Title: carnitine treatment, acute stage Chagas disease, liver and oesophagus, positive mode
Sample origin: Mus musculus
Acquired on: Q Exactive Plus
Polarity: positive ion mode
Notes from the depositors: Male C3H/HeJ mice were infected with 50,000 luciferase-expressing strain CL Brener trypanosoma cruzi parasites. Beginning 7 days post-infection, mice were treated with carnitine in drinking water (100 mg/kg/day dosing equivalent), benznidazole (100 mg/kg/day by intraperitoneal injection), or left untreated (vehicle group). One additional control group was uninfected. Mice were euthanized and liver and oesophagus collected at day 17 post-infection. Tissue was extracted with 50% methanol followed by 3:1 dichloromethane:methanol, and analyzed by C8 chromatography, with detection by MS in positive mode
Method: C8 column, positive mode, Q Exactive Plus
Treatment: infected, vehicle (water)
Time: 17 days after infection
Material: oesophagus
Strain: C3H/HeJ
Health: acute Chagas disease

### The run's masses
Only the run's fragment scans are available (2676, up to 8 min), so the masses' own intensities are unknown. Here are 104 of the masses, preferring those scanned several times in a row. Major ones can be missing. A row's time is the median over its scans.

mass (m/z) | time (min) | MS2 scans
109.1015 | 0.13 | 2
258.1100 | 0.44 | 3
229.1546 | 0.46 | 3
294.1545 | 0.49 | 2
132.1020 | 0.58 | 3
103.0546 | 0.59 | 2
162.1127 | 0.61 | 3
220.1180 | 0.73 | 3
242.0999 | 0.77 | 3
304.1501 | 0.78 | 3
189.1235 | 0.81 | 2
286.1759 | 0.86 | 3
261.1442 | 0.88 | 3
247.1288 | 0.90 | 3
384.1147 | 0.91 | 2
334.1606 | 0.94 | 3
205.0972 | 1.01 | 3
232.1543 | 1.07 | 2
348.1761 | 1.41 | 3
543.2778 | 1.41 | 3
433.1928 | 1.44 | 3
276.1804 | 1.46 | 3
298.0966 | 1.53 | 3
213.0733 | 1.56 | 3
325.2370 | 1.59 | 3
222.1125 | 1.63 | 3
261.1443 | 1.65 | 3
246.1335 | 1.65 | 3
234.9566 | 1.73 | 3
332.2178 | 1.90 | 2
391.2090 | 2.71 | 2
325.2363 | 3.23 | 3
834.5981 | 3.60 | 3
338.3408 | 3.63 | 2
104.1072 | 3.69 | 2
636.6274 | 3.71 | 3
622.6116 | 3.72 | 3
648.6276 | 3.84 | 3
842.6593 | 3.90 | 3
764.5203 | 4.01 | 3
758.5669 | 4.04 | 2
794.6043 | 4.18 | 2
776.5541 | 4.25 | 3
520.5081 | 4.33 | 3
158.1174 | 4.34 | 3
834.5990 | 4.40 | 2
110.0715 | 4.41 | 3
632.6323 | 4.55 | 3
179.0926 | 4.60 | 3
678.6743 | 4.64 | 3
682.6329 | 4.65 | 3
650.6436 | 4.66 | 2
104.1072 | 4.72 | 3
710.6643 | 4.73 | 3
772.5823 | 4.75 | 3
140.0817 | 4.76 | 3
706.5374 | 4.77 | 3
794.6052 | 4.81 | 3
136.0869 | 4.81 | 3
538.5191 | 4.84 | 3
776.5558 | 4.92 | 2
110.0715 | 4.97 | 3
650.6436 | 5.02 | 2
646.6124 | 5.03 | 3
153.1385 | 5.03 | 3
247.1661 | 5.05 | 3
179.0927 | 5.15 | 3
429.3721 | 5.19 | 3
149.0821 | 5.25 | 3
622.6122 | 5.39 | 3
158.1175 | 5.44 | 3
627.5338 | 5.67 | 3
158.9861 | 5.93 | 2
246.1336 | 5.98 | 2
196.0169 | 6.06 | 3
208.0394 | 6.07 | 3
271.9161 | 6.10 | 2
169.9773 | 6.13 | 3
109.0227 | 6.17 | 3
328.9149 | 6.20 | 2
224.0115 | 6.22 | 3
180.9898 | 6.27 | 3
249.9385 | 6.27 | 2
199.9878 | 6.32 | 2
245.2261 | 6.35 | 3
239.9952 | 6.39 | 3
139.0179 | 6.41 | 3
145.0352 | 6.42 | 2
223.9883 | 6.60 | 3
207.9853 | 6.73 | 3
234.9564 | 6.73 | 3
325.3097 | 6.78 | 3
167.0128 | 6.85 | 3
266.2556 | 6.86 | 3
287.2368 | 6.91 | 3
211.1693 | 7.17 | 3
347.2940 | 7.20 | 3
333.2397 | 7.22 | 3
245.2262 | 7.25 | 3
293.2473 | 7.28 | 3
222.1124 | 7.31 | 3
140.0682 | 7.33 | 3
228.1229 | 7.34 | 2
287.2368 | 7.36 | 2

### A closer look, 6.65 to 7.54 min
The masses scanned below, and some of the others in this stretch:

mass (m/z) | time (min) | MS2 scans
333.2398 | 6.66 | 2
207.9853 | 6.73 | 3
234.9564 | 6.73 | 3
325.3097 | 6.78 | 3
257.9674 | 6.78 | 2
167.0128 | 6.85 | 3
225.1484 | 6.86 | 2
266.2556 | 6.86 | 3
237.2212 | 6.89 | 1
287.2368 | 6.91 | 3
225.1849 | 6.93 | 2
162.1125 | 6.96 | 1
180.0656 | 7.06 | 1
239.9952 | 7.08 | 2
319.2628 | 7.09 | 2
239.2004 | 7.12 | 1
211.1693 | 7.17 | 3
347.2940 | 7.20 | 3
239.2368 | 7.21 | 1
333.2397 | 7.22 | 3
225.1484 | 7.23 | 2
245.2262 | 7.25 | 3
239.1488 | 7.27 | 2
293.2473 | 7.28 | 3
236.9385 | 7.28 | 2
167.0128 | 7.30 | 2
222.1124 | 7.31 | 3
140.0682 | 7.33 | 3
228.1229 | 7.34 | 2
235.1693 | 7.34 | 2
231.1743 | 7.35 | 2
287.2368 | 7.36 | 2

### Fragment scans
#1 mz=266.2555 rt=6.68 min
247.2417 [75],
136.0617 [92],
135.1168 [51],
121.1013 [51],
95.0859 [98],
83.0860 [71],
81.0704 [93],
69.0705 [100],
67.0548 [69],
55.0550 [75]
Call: Composition C18H33O+; not identified further. What was isolated is the M+1 isotope of that ion.

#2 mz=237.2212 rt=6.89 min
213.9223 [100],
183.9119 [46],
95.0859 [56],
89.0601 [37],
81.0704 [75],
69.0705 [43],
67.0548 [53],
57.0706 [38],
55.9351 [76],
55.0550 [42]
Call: Ion C16H29O+, likely [M+H]+ of C16H28O; structure open.
Peaks:
  m/z 55.0550 C4H7+ (loss of C12H22O)
  m/z 57.0706 C4H9+ (loss of C12H20O)
  m/z 67.0548 C5H7+ (loss of C11H22O)
  m/z 69.0705 C5H9+ (loss of C11H20O)
  m/z 81.0704 C6H9+ (loss of C10H20O)
  m/z 95.0859 C7H11+ (loss of C9H18O)

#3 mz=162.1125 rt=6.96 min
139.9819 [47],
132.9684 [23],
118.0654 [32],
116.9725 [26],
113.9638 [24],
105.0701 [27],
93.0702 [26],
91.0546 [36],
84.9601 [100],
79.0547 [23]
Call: Tentative composition C7H16NO3+. The call may need more than this one scan. Much of the strong signal is not assigned to this ion.

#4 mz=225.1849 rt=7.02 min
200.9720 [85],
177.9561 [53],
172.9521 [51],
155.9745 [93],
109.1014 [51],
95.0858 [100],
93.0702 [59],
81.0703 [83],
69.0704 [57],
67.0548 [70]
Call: Composition C14H25O2+; not identified further.
Peaks:
  m/z 67.0548 C5H7+ (loss of C9H18O2)
  m/z 69.0704 C5H9+ (loss of C9H16O2)
  m/z 81.0703 C6H9+ (loss of C8H16O2)
  m/z 93.0702 C7H9+ (loss of C7H16O2)
  m/z 95.0858 C7H11+ (loss of C7H14O2)
  m/z 109.1014 C8H13+ (loss of C6H12O2)

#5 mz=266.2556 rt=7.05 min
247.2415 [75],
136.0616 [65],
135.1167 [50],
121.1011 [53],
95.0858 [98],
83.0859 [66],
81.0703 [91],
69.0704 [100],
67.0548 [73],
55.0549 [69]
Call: Fragments with one fitting formula: 55.0549 C4H7+. No formula scored well. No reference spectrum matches.

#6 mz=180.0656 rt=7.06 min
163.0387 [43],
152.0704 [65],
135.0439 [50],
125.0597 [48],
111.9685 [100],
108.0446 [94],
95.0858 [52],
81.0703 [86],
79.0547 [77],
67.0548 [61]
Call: Tentative composition C9H10NO3+.
Peaks:
  m/z 67.0548 C5H7+ (loss of C4H3NO3)
  m/z 79.0547 C6H7+ (loss of C3H3NO3)
  m/z 81.0703 C6H9+ (loss of C3HNO3)
  m/z 108.0446 C6H6NO+ (loss of C3H4O2)
  m/z 125.0597 C7H9O2+ (loss of C2HNO)
  m/z 135.0439 C8H7O2+ (loss of CH3NO)
  m/z 152.0704 C8H10NO2+ (loss of CO)
  m/z 163.0387 C9H7O3+ (loss of NH3)
Structure candidates for C9H11NO4 [M+H-H2O]+, most likely first:
  dopa, NC(Cc1ccc(O)c(O)c1)C(=O)O 0.14
  none of these 0.86

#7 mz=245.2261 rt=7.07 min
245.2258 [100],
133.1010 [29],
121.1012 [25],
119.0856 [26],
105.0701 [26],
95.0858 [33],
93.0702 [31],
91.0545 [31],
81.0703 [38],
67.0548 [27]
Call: Precursor ion composition C18H29+; no structure assigned.
Peaks:
  m/z 67.0548 C5H7+ (loss of C13H22)
  m/z 81.0703 C6H9+ (loss of C12H20)
  m/z 91.0545 C7H7+ (loss of C11H22)
  m/z 93.0702 C7H9+ (loss of C11H20)
  m/z 95.0858 C7H11+ (loss of C11H18)
  m/z 105.0701 C8H9+ (loss of C10H20)
  m/z 119.0856 C9H11+ (loss of C9H18)
  m/z 121.1012 C9H13+ (loss of C9H16)
  m/z 133.1010 C10H13+ (loss of C8H16)
  m/z 245.2258 precursor

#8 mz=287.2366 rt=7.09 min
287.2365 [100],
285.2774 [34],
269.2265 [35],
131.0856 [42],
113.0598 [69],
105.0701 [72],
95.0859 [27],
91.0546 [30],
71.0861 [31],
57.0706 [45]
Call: Composition C20H31O+; not identified further.
Peaks:
  m/z 57.0706 C4H9+
  m/z 71.0861 C5H11+
  m/z 91.0546 C7H7+ (loss of C13H24O)
  m/z 95.0859 C7H11+ (loss of C13H20O)
  m/z 105.0701 C8H9+ (loss of C12H22O)
  m/z 131.0856 C10H11+ (loss of C10H20O)
  m/z 269.2265 C20H29+ (loss of H2O)
  m/z 287.2365 precursor

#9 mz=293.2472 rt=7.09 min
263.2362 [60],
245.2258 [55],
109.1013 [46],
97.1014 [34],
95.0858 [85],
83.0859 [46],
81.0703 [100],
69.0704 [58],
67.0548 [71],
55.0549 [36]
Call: Tentatively the lipid FA 18:3 methyl ester (C19H32O2, [M+H]+).
Peaks:
  m/z 55.0549 C4H7+
  m/z 67.0548 C5H7+
  m/z 69.0704 C5H9+
  m/z 81.0703 C6H9+
  m/z 83.0859 C6H11+
  m/z 95.0858 C7H11+ (loss of C12H22O2)
  m/z 97.1014 C7H13+ (loss of C12H20O2)
  m/z 109.1013 C8H13+ (loss of C11H20O2)
  m/z 245.2258 C18H29+ (loss of CH4O2)
  m/z 263.2362 C18H31O+ (loss of CH2O)

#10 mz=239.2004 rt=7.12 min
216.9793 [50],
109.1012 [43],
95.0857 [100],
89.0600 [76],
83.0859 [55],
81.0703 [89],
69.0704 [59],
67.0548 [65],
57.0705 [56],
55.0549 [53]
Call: Ion C15H27O2+, likely [M+H]+ of C15H26O2; structure open.
Peaks:
  m/z 55.0549 C4H7+ (loss of C11H20O2)
  m/z 57.0705 C4H9+ (loss of C11H18O2)
  m/z 67.0548 C5H7+ (loss of C10H20O2)
  m/z 69.0704 C5H9+ (loss of C10H18O2)
  m/z 81.0703 C6H9+ (loss of C9H18O2)
  m/z 83.0859 C6H11+ (loss of C9H16O2)
  m/z 95.0857 C7H11+ (loss of C8H16O2)
  m/z 109.1012 C8H13+ (loss of C7H14O2)

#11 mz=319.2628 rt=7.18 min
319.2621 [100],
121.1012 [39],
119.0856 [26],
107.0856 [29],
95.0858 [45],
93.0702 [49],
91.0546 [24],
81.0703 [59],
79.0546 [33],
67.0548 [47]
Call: Composition C21H35O2+; not identified further.
Peaks:
  m/z 67.0548 C5H7+
  m/z 79.0546 C6H7+
  m/z 81.0703 C6H9+
  m/z 91.0546 C7H7+
  m/z 93.0702 C7H9+
  m/z 95.0858 C7H11+
  m/z 107.0856 C8H11+
  m/z 119.0856 C9H11+
  m/z 121.1012 C9H13+ (loss of C12H22O2)
  m/z 319.2621 precursor

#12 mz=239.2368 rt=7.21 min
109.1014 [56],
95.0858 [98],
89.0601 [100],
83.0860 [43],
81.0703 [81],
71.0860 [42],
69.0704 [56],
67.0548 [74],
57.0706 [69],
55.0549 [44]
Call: Fragments with one fitting formula: 109.1014 C8H13+, 95.0858 C7H11+, 83.0860 C6H11+, 81.0703 C6H9+, 71.0860 C5H11+, 69.0704 C5H9+, 67.0548 C5H7+, 57.0706 C4H9+, 55.0549 C4H7+. No formula scored well. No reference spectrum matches.

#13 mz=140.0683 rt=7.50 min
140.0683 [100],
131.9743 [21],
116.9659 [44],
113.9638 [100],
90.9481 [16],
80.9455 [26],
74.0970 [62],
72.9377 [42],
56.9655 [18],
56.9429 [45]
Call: Likely inorganic or metal-containing ion. This scan alone may not settle the call.

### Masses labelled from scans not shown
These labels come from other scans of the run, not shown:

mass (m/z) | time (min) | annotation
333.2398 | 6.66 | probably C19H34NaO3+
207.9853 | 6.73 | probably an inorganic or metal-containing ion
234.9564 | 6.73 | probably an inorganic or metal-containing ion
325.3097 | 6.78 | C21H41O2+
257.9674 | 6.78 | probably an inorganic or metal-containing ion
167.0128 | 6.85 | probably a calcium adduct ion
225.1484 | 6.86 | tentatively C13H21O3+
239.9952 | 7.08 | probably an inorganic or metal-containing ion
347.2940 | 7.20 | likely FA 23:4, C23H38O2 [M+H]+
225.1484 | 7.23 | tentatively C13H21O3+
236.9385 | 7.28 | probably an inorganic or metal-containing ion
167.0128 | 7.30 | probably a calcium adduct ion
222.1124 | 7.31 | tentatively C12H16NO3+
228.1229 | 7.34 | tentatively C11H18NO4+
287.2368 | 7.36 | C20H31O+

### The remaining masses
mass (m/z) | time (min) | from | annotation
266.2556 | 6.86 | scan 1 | perhaps an isotope peak of C18H33O+
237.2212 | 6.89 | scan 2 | probably C16H28O [M+H]+
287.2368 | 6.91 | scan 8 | C20H31O+
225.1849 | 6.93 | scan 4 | C14H25O2+
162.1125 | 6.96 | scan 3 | tentatively C7H16NO3+ (the spectrum may be mixed)
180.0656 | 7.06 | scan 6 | tentatively C9H10NO3+
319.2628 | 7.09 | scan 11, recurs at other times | C21H35O2+ (perhaps background, or a peak's tail)
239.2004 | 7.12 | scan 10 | probably C15H26O2 [M+H]+
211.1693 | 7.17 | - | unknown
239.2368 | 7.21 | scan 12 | unknown
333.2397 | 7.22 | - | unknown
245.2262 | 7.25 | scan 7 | C18H29+
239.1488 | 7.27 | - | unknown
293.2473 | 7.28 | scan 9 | tentatively FA 18:3 methyl ester, C19H32O2 [M+H]+
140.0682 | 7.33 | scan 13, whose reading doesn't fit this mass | unknown
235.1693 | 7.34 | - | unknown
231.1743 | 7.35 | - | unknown